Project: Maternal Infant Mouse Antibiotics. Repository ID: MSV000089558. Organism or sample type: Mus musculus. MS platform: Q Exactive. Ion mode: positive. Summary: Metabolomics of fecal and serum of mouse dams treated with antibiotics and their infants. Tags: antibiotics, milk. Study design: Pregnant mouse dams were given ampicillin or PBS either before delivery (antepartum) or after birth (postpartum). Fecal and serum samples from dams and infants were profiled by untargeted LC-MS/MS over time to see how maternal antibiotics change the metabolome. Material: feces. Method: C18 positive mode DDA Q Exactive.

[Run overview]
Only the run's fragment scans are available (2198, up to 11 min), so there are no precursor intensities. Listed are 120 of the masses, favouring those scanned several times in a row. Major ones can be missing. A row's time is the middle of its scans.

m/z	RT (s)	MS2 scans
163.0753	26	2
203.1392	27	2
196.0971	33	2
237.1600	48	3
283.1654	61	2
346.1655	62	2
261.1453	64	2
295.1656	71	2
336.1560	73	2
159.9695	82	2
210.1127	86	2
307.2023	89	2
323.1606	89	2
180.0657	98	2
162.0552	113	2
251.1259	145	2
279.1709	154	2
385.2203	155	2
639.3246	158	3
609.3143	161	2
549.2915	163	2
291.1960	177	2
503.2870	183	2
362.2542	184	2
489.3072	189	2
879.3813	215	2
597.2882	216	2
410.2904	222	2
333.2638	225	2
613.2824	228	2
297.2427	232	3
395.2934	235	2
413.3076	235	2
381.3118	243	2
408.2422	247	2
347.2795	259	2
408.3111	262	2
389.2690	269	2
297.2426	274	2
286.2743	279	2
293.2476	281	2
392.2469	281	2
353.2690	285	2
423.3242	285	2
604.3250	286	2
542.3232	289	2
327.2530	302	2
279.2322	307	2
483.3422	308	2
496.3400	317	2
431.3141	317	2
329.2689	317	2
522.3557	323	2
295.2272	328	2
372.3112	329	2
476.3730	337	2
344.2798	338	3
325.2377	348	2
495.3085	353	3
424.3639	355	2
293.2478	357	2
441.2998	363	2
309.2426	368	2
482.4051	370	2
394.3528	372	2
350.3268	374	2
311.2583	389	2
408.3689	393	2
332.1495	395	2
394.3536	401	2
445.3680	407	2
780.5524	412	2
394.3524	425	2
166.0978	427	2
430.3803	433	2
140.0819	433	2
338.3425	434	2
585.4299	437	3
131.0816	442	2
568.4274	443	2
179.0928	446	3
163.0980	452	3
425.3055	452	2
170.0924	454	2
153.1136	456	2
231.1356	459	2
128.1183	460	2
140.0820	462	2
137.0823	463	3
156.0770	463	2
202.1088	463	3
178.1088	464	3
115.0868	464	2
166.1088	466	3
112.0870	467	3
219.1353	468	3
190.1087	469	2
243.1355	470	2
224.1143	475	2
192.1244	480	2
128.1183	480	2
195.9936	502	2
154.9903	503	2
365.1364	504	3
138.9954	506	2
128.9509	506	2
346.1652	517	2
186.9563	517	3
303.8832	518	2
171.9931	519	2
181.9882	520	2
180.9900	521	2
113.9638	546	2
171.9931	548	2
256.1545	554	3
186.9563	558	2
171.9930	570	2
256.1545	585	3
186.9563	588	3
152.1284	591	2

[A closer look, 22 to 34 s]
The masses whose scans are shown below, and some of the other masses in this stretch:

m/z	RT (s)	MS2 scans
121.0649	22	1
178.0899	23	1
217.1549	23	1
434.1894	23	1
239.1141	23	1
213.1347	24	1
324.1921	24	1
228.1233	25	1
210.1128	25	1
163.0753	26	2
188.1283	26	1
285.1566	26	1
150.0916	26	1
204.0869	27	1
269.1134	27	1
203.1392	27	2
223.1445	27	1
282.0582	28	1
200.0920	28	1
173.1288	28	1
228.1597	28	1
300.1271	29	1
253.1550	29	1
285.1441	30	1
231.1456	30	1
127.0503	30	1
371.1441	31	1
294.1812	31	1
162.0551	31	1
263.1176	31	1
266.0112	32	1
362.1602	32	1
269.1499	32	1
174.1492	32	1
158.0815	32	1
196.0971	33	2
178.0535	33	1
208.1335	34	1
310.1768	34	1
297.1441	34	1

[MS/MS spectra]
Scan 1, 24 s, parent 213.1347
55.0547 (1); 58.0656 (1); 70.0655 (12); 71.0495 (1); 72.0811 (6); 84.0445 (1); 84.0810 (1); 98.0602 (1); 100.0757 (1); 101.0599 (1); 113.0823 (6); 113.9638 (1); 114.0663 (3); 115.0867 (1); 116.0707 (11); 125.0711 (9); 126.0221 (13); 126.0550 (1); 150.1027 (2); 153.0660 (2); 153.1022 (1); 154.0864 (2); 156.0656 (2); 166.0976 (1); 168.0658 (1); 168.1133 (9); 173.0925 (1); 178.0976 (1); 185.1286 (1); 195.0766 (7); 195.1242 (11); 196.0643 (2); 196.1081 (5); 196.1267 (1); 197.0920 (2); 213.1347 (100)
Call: Ion C9H17N4O2+, likely [M+H]+ of C9H16N4O2; structure open.
Assigned peaks:
- 55.0547 C4H7+
- 58.0656 C3H8N+
- 70.0655 C4H8N+
- 71.0495 C4H7O+
- 72.0811 C4H10N+
- 84.0445 C4H6NO+
- 84.0810 C5H10N+
- 98.0602 C5H8NO+
- 100.0757 C5H10NO+
- 101.0599 C5H9O2+
- 113.0823 C4H9N4+
- 114.0663 C4H8N3O+ (C5H9NO lost)
- 116.0707 C5H10NO2+ (C4H7N3 lost)
- 125.0711 C6H9N2O+ (C3H8N2O lost)
- 126.0550 C6H8NO2+ (C3H9N3 lost)
- 150.1027 C8H12N3+ (CH5NO2 lost)
- 153.0660 C7H9N2O2+ (C2H8N2 lost)
- 153.1022 C8H13N2O+ (CH4N2O lost)
- 154.0864 C8H12NO2+ (CH5N3 lost)
- 166.0976 C8H12N3O+ (CH5NO lost)
- 168.1133 C8H14N3O+ (CH3NO lost)
- 178.0976 C9H12N3O+ (H2O + NH3 lost)
- 195.1242 C9H15N4O+ (H2O lost)
- 196.1081 C9H14N3O2+ (NH3 lost)
- 213.1347 C9H17N4O2+ precursor

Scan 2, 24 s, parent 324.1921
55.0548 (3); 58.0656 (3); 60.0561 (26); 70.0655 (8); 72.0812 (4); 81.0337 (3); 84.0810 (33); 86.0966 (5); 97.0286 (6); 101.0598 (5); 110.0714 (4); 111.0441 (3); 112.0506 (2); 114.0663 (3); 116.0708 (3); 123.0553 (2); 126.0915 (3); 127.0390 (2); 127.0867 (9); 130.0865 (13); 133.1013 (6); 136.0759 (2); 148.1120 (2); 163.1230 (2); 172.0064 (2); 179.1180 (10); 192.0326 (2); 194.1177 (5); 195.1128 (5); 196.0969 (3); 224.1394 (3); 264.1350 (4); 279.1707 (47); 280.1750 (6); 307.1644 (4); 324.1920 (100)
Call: Tentative composition C16H26N3O4+.
Assigned peaks:
- 55.0548 C4H7+
- 58.0656 C3H8N+
- 70.0655 C4H8N+
- 72.0812 C4H10N+
- 81.0337 C5H5O+
- 84.0810 C5H10N+
- 86.0966 C5H12N+
- 97.0286 C5H5O2+
- 101.0598 C5H9O2+
- 110.0714 C5H8N3+
- 111.0441 C6H7O2+
- 112.0506 C4H6N3O+
- 114.0663 C4H8N3O+
- 116.0708 C5H10NO2+
- 123.0553 C6H7N2O+
- 126.0915 C7H12NO+
- 127.0390 C6H7O3+
- 127.0867 C6H11N2O+
- 130.0865 C6H12NO2+
- 133.1013 C10H13+
- 136.0759 C8H10NO+
- 148.1120 C10H14N+
- 163.1230 C10H15N2+
- 179.1180 C10H15N2O+
- 194.1177 C11H16NO2+
- 195.1128 C10H15N2O2+
- 196.0969 C10H14NO3+
- 224.1394 C11H18N3O2+
- 264.1350 C13H18N3O3+ (C3H8O lost)
- 279.1707 C15H23N2O3+ (CH3NO lost)
- 324.1920 C16H26N3O4+ precursor

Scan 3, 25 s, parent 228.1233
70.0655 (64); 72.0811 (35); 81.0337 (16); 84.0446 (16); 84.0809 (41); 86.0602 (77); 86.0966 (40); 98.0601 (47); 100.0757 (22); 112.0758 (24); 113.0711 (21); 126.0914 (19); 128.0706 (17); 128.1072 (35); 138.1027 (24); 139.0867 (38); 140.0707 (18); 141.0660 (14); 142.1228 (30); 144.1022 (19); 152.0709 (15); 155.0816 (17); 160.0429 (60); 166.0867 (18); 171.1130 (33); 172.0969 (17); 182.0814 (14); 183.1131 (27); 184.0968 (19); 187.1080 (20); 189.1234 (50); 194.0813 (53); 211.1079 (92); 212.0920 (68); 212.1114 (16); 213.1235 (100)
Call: Tentative composition C11H18NO4+.
Assigned peaks:
- 70.0655 C4H8N+
- 72.0811 C4H10N+
- 81.0337 C5H5O+
- 84.0446 C4H6NO+
- 84.0809 C5H10N+
- 86.0602 C4H8NO+
- 86.0966 C5H12N+
- 98.0601 C5H8NO+
- 100.0757 C5H10NO+
- 112.0758 C6H10NO+
- 126.0914 C7H12NO+
- 128.0706 C6H10NO2+
- 128.1072 C7H14NO+
- 140.0707 C7H10NO2+ (C4H8O2 lost)
- 142.1228 C8H16NO+ (C3H2O3 lost)
- 144.1022 C7H14NO2+ (C4H4O2 lost)
- 152.0709 C8H10NO2+ (C3H8O2 lost)
- 166.0867 C9H12NO2+ (C2H6O2 lost)
- 172.0969 C8H14NO3+ (C3H4O lost)
- 182.0814 C9H12NO3+ (C2H6O lost)
- 184.0968 C9H14NO3+ (C2H4O lost)
- 194.0813 C10H12NO3+
- 212.0920 C10H14NO4+ (CH4 lost)

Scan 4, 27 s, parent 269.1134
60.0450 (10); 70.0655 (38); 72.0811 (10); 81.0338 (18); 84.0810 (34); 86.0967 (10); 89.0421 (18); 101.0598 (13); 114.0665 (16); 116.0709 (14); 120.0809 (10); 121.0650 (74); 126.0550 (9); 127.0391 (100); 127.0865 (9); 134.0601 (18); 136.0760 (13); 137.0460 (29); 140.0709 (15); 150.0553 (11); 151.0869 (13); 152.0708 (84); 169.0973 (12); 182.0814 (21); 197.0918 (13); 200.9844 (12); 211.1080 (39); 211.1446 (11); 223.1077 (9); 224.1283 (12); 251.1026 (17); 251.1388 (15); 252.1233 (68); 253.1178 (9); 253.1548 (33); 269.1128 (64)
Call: Ion C12H17N2O5+, likely [M+H]+ of C12H16N2O5; structure open.
Ranked candidates for C12H16N2O5 [M+H]+:
- CNCC(=O)NC(Cc1ccc(O)c(O)c1)C(=O)O: 5%
- Ser-Tyr, NC(CO)C(=O)NC(Cc1ccc(O)cc1)C(=O)O: 4%
- Tyrosyl-Serine, NC(Cc1ccc(O)cc1)C(=O)NC(CO)C(=O)O: 4%
- not listed: 87%
Assigned peaks:
- 60.0450 C2H6NO+
- 70.0655 C4H8N+
- 72.0811 C4H10N+
- 81.0338 C5H5O+
- 84.0810 C5H10N+
- 86.0967 C5H12N+
- 101.0598 C5H9O2+
- 116.0709 C5H10NO2+
- 120.0809 C8H10N+
- 121.0650 C8H9O+
- 126.0550 C6H8NO2+
- 127.0391 C6H7O3+
- 127.0865 C6H11N2O+
- 134.0601 C8H8NO+
- 136.0760 C8H10NO+
- 140.0709 C7H10NO2+
- 150.0553 C8H8NO2+
- 151.0869 C8H11N2O+
- 152.0708 C8H10NO2+
- 169.0973 C8H13N2O2+
- 182.0814 C9H12NO3+ (C3H5NO2 lost)
- 197.0918 C9H13N2O3+ (C3H4O2 lost)
- 211.1080 C10H15N2O3+ (C2H2O2 lost)
- 223.1077 C11H15N2O3+ (CH2O2 lost)
- 251.1026 C12H15N2O4+ (H2O lost)
- 269.1128 C12H17N2O5+ precursor

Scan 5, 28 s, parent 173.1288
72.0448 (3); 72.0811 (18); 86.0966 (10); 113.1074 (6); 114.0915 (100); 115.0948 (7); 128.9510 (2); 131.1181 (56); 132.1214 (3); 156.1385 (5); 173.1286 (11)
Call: [M+H]+, C8H16N2O2, CC(=O)NCCCCNC(C)=O, N-(4-acetamidobutyl)acetamide [level 2]. Belongs to Carboxylic acids and derivatives.
Assigned peaks:
- 72.0448 C3H6NO+
- 72.0811 C4H10N+
- 86.0966 C5H12N+ (C3H5NO2 lost)
- 113.1074 C6H13N2+ (C2H4O2 lost)
- 114.0915 C6H12NO+ (C2H5NO lost)
- 131.1181 C6H15N2O+ (C2H2O lost)
- 173.1286 C8H17N2O2+ precursor

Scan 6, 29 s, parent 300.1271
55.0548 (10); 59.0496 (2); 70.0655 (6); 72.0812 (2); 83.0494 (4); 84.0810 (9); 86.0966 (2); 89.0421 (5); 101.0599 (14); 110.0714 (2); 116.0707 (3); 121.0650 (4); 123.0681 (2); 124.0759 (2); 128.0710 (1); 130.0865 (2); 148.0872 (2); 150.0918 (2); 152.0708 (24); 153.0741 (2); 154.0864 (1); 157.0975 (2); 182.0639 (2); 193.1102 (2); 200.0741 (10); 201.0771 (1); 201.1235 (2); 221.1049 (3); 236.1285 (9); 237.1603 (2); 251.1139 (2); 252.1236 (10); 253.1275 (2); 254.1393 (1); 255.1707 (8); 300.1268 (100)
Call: Precursor loses CH4S to 252.1236. Candidate ion formulas, none certain: C14H22NO4S+ 0.53. If right, neutral C14H21NO4S, [M+H]+. Assuming C14H22NO4S+: assigned product ions: 254.1393 C13H20NO4+, 252.1236 C13H18NO4+, 236.1285 C13H18NO3+, 200.0741 C9H14NO2S+, 182.0639 C9H12NOS+, 154.0864 C8H12NO2+, 152.0708 C8H10NO2+, 150.0918 C9H12NO+, 130.0865 C6H12NO2+, 128.0710 C6H10NO2+, 124.0759 C7H10NO+, 121.0650 C8H9O+, 116.0707 C5H10NO2+, 101.0599 C5H9O2+, 89.0421 C4H9S+, 86.0966 C5H12N+, 84.0810 C5H10N+, 83.0494 C5H7O+, 72.0812 C4H10N+, 70.0655 C4H8N+, 59.0496 C3H7O+, 55.0548 C4H7+. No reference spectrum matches.

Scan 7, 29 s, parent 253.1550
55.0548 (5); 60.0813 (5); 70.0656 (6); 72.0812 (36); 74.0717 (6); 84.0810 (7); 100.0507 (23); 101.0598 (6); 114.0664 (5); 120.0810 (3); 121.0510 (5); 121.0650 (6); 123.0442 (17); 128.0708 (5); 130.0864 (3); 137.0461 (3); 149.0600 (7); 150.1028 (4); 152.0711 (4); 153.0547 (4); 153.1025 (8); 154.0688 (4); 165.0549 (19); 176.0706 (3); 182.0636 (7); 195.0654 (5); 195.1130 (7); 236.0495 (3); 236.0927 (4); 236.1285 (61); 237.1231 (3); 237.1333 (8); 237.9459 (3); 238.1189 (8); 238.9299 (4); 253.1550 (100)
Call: Tentatively N-(4-aminobutyl)-3-(3,4-dihydroxyphenyl)propanimidic acid, NCCCCNC(=O)CCc1ccc(O)c(O)c1 (C13H20N2O3, [M+H]+). Class: Phenols.
Ranked candidates for C13H20N2O3 [M+H]+:
- N-(4-aminobutyl)-3-(3,4-dihydroxyphenyl)propanimidic acid, NCCCCNC(=O)CCc1ccc(O)c(O)c1: 69%
- not listed: 31%
Assigned peaks:
- 55.0548 C4H7+
- 60.0813 C3H10N+
- 70.0656 C4H8N+
- 72.0812 C4H10N+
- 84.0810 C5H10N+
- 101.0598 C5H9O2+
- 120.0810 C8H10N+
- 121.0650 C8H9O+
- 123.0442 C7H7O2+
- 128.0708 C6H10NO2+
- 130.0864 C6H12NO2+
- 149.0600 C9H9O2+
- 152.0711 C8H10NO2+
- 153.0547 C8H9O3+
- 153.1025 C8H13N2O+
- 165.0549 C9H9O3+ (C4H12N2 lost)
- 176.0706 C10H10NO2+
- 195.1130 C10H15N2O2+ (C3H6O lost)
- 236.1285 C13H18NO3+ (NH3 lost)
- 237.1231 C12H17N2O3+ (CH4 lost)
- 253.1550 C13H21N2O3+ precursor

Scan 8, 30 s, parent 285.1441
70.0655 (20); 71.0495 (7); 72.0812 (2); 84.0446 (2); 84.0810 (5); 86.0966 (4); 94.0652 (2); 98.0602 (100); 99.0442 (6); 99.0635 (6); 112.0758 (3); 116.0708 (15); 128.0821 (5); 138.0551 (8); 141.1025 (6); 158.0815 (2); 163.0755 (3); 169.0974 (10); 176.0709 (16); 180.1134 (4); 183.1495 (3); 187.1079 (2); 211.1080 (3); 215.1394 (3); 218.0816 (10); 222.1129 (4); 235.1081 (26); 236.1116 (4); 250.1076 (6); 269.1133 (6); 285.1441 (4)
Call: Tentative composition C13H21N2O5+.
Assigned peaks:
- 70.0655 C4H8N+
- 71.0495 C4H7O+
- 84.0810 C5H10N+
- 98.0602 C5H8NO+
- 99.0442 C5H7O2+
- 116.0708 C5H10NO2+
- 138.0551 C7H8NO2+
- 141.1025 C7H13N2O+
- 169.0974 C8H13N2O2+
- 176.0709 C10H10NO2+
- 218.0816 C12H12NO3+
- 235.1081 C12H15N2O3+
- 250.1076 C13H16NO4+ (H2O + NH3 lost)
- 269.1133 C12H17N2O5+ (CH4 lost)
- 285.1441 C13H21N2O5+ precursor

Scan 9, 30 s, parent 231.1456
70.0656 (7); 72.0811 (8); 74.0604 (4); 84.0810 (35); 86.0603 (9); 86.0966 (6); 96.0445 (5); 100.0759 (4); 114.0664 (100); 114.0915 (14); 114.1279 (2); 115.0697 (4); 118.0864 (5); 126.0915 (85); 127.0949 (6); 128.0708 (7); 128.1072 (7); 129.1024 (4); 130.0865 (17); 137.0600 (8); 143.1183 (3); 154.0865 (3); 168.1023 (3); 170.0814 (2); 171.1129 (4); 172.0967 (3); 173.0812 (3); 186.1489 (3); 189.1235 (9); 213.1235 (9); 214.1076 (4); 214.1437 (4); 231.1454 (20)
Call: Ion C9H19N4O3+, likely [M+H]+ of C9H18N4O3; structure open. Class: Carboxylic acids and derivatives.
Ranked candidates for C9H18N4O3 [M+H]+:
- CC(C)C(NC(=O)CN(C)C(=N)N)C(=O)O: 19%
- CC(NC(=N)N)C(=O)NC(C(=O)O)C(C)C (in silico): 5%
- not listed: 76%
Assigned peaks:
- 70.0656 C4H8N+
- 72.0811 C4H10N+
- 74.0604 C3H8NO+
- 84.0810 C5H10N+
- 86.0603 C4H8NO+
- 86.0966 C5H12N+
- 96.0445 C5H6NO+
- 114.0664 C4H8N3O+
- 114.0915 C6H12NO+
- 118.0864 C5H12NO2+
- 126.0915 C7H12NO+
- 128.0708 C6H10NO2+
- 128.1072 C7H14NO+
- 129.1024 C6H13N2O+
- 130.0865 C6H12NO2+
- 171.1129 C8H15N2O2+ (CH4N2O lost)
- 189.1235 C8H17N2O3+ (CH2N2 lost)
- 231.1454 C9H19N4O3+ precursor

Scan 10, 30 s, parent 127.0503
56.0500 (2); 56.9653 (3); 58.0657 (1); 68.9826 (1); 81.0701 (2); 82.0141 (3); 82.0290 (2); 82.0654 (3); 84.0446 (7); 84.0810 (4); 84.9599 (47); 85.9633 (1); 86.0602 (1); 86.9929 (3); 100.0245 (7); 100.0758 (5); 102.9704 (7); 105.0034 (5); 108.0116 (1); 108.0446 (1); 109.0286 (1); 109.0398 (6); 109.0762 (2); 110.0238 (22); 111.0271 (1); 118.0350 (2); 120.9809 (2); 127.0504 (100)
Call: [M+H]+ of C5H6N2O2, probably Thymine, Cc1cnc(O)nc1O.

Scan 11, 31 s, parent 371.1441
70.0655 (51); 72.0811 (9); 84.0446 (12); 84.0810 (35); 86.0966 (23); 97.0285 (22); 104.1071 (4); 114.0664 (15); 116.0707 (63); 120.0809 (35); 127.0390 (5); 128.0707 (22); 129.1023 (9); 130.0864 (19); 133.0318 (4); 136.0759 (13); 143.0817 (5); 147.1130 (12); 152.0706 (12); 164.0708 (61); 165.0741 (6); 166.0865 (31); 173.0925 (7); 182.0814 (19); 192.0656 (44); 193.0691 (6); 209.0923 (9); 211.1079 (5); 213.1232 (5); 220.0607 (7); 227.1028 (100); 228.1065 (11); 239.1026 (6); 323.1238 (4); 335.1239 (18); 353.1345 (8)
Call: Tentative composition C16H23N2O8+.
Assigned peaks:
- 70.0655 C4H8N+
- 72.0811 C4H10N+
- 84.0446 C4H6NO+
- 84.0810 C5H10N+
- 86.0966 C5H12N+
- 97.0285 C5H5O2+
- 104.1071 C5H14NO+
- 116.0707 C5H10NO2+
- 120.0809 C8H10N+
- 127.0390 C6H7O3+
- 128.0707 C6H10NO2+
- 129.1023 C6H13N2O+
- 130.0864 C6H12NO2+
- 136.0759 C8H10NO+
- 143.0817 C6H11N2O2+
- 147.1130 C6H15N2O2+
- 152.0706 C8H10NO2+
- 164.0708 C9H10NO2+
- 166.0865 C9H12NO2+
- 173.0925 C7H13N2O3+
- 182.0814 C9H12NO3+
- 192.0656 C10H10NO3+
- 209.0923 C10H13N2O3+
- 211.1079 C10H15N2O3+
- 213.1232 C10H17N2O3+
- 220.0607 C11H10NO4+
- 227.1028 C10H15N2O4+
- 239.1026 C11H15N2O4+
- 323.1238 C15H19N2O6+ (CH4O2 lost)
- 335.1239 C16H19N2O6+ (2 H2O lost)
- 353.1345 C16H21N2O7+ (H2O lost)

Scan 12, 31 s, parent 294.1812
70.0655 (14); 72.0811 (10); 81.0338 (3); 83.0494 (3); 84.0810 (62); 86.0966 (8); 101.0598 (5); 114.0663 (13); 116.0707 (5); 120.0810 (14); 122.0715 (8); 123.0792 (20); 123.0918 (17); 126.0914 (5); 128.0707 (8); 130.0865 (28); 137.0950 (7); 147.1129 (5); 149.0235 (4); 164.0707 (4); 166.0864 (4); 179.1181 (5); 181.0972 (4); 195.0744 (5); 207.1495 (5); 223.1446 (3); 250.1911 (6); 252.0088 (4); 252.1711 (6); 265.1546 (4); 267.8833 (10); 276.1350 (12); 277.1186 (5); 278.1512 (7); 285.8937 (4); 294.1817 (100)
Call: Ion C15H24N3O3+, likely [M+H]+ of C15H23N3O3; structure open. Class: Carboxylic acids and derivatives. This scan alone may not settle the call.
Ranked candidates for C15H23N3O3 [M+H]+:
- Lysylphenylalanine, NCCCCC(N)C(=O)NC(Cc1ccccc1)C(=O)O: 46%
- phenylalanyllysine, NCCCCC(NC(=O)C(N)Cc1ccccc1)C(=O)O: 5%
- not listed: 49%
Assigned peaks:
- 70.0655 C4H8N+
- 72.0811 C4H10N+
- 81.0338 C5H5O+
- 83.0494 C5H7O+
- 84.0810 C5H10N+
- 86.0966 C5H12N+
- 101.0598 C5H9O2+
- 114.0663 C4H8N3O+
- 116.0707 C5H10NO2+
- 120.0810 C8H10N+
- 122.0715 C6H8N3+
- 123.0792 C6H9N3+•
- 123.0918 C7H11N2+
- 126.0914 C7H12NO+
- 128.0707 C6H10NO2+
- 130.0865 C6H12NO2+
- 137.0950 C7H11N3+•
- 147.1129 C6H15N2O2+
- 149.0235 C8H5O3+
- 164.0707 C9H10NO2+
- 166.0864 C9H12NO2+
- 179.1181 C10H15N2O+
- 181.0972 C9H13N2O2+
- 207.1495 C12H19N2O+ (C3H5NO2 lost)
- 223.1446 C12H19N2O2+ (C3H5NO lost)
- 250.1911 C14H24N3O+ (CO2 lost)
- 252.1711 C13H22N3O2+ (C2H2O lost)
- 265.1546 C14H21N2O3+ (CH3N lost)
- 278.1512 C14H20N3O3+ (CH4 lost)
- 294.1817 C15H24N3O3+ precursor

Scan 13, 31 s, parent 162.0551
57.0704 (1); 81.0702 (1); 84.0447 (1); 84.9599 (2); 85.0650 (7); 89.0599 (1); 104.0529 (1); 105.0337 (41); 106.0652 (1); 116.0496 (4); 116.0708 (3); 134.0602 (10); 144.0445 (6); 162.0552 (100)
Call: Ion C9H8NO2+, likely [M+H]+ of C9H7NO2; structure open.
Assigned peaks:
- 105.0337 C7H5O+ (C2H3NO lost)
- 116.0496 C8H6N+ (CH2O2 lost)
- 134.0602 C8H8NO+ (CO lost)
- 144.0445 C9H6NO+ (H2O lost)
- 162.0552 C9H8NO2+ precursor

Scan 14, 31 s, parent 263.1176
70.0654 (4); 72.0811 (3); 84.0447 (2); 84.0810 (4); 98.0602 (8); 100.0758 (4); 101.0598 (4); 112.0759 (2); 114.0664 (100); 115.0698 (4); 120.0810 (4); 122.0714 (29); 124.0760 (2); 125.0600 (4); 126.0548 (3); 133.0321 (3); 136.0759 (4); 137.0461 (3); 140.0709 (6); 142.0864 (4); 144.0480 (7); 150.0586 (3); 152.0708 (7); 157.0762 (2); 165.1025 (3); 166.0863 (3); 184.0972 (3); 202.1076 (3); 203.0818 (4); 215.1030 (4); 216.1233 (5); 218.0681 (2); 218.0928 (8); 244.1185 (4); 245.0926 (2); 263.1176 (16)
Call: Tentative composition C9H19N4O3S+. The call may need more than this one scan.
Ranked candidates for C9H18N4O3S [M+H]+:
- CSCCC(NC(=O)CN(C)C(=N)N)C(=O)O: 41%
- not listed: 59%
Assigned peaks:
- 98.0602 C5H8NO+
- 100.0758 C5H10NO+
- 114.0664 C4H8N3O+
- 120.0810 C8H10N+
- 122.0714 C6H8N3+
- 140.0709 C7H10NO2+
- 142.0864 C7H12NO2+
- 144.0480 C6H10NOS+
- 152.0708 C8H10NO2+
- 263.1176 C9H19N4O3S+ precursor

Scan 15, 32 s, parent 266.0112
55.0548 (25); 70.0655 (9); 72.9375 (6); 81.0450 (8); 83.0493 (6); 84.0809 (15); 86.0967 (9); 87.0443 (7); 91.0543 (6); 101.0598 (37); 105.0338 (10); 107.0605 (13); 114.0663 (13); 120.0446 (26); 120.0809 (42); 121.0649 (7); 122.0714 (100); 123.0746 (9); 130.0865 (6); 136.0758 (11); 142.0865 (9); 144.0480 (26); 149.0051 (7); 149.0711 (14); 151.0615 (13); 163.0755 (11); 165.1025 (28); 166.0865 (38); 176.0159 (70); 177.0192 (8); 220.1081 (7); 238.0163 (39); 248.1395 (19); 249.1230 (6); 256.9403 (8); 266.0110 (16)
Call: Reads as iron adduct ion (FeC10H12NO4+). This scan alone may not settle the call.

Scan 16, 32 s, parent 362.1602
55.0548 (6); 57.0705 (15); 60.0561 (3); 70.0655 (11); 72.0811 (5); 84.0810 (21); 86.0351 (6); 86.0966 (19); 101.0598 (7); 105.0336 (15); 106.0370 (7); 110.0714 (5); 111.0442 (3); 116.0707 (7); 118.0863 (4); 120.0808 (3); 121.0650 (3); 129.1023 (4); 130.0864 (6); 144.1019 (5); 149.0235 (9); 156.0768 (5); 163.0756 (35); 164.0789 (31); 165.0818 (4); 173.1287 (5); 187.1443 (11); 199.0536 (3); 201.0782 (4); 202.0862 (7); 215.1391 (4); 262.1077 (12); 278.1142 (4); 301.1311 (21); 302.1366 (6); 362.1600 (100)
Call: Tentative composition C19H24NO6+.
Ranked candidates for C19H23NO6 [M+H]+:
- Cc1cc2c(O)c3c(=O)ccoc3c(OCC(O)CNCC(C)C)c2o1: 19%
- not listed: 81%
Assigned peaks:
- 55.0548 C4H7+
- 57.0705 C4H9+
- 70.0655 C4H8N+
- 72.0811 C4H10N+
- 84.0810 C5H10N+
- 86.0966 C5H12N+
- 101.0598 C5H9O2+
- 105.0336 C7H5O+
- 111.0442 C6H7O2+
- 116.0707 C5H10NO2+
- 118.0863 C5H12NO2+
- 120.0808 C8H10N+
- 121.0650 C8H9O+
- 130.0864 C6H12NO2+
- 144.1019 C7H14NO2+
- 149.0235 C8H5O3+
- 163.0756 C10H11O2+
- 201.0782 C12H11NO2+•
- 202.0862 C12H12NO2+
- 262.1077 C14H16NO4+
- 301.1311 C17H19NO4+•
- 362.1600 C19H24NO6+ precursor

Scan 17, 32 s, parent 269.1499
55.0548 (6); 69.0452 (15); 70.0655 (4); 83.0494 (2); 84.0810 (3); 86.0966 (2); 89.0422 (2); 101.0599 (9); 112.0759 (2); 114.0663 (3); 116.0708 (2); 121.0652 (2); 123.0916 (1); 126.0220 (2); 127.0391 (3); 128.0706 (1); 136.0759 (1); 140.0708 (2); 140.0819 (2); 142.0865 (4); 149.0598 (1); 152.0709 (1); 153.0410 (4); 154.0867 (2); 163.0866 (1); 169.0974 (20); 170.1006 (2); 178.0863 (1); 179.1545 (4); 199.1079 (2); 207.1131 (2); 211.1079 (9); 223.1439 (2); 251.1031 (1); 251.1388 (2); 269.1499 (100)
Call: Ion C13H21N2O4+, likely [M+H]+ of C13H20N2O4; structure open. This scan alone may not settle the call.
Ranked candidates for C13H20N2O4 [M+H]+:
- CC(C)C(C(=O)O)n1cc[n+](C(C(=O)[O-])C(C)C)c1: 13%
- not listed: 87%
Assigned peaks:
- 55.0548 C4H7+
- 69.0452 C3H5N2+
- 70.0655 C4H8N+
- 83.0494 C5H7O+
- 84.0810 C5H10N+
- 86.0966 C5H12N+
- 101.0599 C5H9O2+
- 112.0759 C6H10NO+
- 116.0708 C5H10NO2+
- 121.0652 C8H9O+
- 123.0916 C7H11N2+
- 127.0391 C6H7O3+
- 128.0706 C6H10NO2+
- 136.0759 C8H10NO+
- 140.0708 C7H10NO2+
- 142.0865 C7H12NO2+
- 149.0598 C9H9O2+
- 152.0709 C8H10NO2+
- 154.0867 C8H12NO2+
- 163.0866 C9H11N2O+
- 169.0974 C8H13N2O2+
- 178.0863 C10H12NO2+ (C3H9NO2 lost)
- 179.1545 C11H19N2+ (C2H2O4 lost)
- 199.1079 C9H15N2O3+ (C4H6O lost)
- 207.1131 C11H15N2O2+ (C2H6O2 lost)
- 211.1079 C10H15N2O3+ (C3H6O lost)
- 223.1439 C12H19N2O2+ (CH2O2 lost)
- 251.1388 C13H19N2O3+ (H2O lost)
- 269.1499 C13H21N2O4+ precursor

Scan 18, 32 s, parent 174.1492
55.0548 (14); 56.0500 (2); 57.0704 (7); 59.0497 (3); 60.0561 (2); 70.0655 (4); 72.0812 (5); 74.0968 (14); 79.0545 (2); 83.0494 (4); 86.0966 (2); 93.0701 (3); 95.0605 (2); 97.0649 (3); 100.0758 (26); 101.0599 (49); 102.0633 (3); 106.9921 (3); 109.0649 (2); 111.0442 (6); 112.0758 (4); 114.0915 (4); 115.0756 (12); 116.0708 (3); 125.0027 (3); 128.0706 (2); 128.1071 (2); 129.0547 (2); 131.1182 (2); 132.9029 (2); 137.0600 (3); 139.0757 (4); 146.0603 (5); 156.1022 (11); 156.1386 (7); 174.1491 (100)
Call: Ion C9H20NO2+, likely [M+H]+ of C9H19NO2; structure open.
Assigned peaks:
- 55.0548 C4H7+
- 56.0500 C3H6N+
- 57.0704 C4H9+
- 59.0497 C3H7O+
- 70.0655 C4H8N+
- 72.0812 C4H10N+
- 74.0968 C4H12N+
- 83.0494 C5H7O+
- 93.0701 C7H9+
- 97.0649 C6H9O+
- 100.0758 C5H10NO+ (C4H10O lost)
- 101.0599 C5H9O2+ (C4H11N lost)
- 112.0758 C6H10NO+
- 114.0915 C6H12NO+ (C3H8O lost)
- 115.0756 C6H11O2+ (C3H9N lost)
- 116.0708 C5H10NO2+ (C4H10 lost)
- 156.1386 C9H18NO+ (H2O lost)
- 174.1491 C9H20NO2+ precursor

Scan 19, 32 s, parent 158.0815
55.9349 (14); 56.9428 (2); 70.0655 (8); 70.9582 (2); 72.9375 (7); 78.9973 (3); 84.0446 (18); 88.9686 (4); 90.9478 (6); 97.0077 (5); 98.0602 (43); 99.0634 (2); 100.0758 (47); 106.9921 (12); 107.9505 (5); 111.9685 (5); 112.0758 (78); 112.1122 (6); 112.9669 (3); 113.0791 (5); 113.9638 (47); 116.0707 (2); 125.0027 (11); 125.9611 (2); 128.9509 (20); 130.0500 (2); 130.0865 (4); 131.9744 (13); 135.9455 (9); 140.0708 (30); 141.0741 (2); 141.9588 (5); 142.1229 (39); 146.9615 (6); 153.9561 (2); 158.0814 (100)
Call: Ion C7H12NO3+, likely [M+H]+ of C7H11NO3; structure open.
Ranked candidates for C7H11NO3 [M+H]+:
- N-acetylproline, CC(=O)N1CCCC1C(=O)O: 14%
- not listed: 86%
Assigned peaks:
- 70.0655 C4H8N+ (C3H4O3 lost)
- 84.0446 C4H6NO+ (C3H6O2 lost)
- 98.0602 C5H8NO+ (C2H4O2 lost)
- 100.0758 C5H10NO+ (C2H2O2 lost)
- 112.0758 C6H10NO+ (CH2O2 lost)
- 130.0865 C6H12NO2+ (CO lost)
- 140.0708 C7H10NO2+ (H2O lost)
- 158.0814 C7H12NO3+ precursor

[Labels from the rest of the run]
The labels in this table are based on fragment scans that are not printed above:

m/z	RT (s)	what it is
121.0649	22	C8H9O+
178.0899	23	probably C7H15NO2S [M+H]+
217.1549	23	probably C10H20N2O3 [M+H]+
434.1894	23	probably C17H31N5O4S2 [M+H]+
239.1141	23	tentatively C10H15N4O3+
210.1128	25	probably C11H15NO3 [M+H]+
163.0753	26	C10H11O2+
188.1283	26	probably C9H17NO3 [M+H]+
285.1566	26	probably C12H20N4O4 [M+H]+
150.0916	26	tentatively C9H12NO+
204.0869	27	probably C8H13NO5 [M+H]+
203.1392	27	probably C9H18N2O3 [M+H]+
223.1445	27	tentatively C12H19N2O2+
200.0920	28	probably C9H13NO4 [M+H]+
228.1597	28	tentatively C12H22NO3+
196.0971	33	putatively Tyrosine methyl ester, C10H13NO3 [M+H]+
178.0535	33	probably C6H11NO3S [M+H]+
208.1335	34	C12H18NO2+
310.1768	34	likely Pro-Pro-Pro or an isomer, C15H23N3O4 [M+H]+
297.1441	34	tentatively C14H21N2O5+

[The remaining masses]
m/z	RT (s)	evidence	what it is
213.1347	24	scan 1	probably C9H16N4O2 [M+H]+
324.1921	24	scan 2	tentatively C16H26N3O4+
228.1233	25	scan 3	tentatively C11H18NO4+
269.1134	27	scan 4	probably C12H16N2O5 [M+H]+
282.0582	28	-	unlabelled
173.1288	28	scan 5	putatively N-(4-acetamidobutyl)acetamide, C8H16N2O2 [M+H]+
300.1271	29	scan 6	unlabelled
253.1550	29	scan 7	tentatively N-(4-aminobutyl)-3-(3,4-dihydroxyphenyl)propanimidic acid, C13H20N2O3 [M+H]+
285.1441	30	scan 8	tentatively C13H21N2O5+
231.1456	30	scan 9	probably C9H18N4O3 [M+H]+
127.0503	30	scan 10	likely Thymine, C5H6N2O2 [M+H]+
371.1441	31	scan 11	tentatively C16H23N2O8+
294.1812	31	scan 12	probably C15H23N3O3 [M+H]+
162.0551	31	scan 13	probably C9H7NO2 [M+H]+
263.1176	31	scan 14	tentatively C9H19N4O3S+
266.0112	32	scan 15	probably an iron adduct ion
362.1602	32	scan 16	tentatively C19H24NO6+
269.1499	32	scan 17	probably C13H20N2O4 [M+H]+
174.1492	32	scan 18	probably C9H19NO2 [M+H]+
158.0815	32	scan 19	probably C7H11NO3 [M+H]+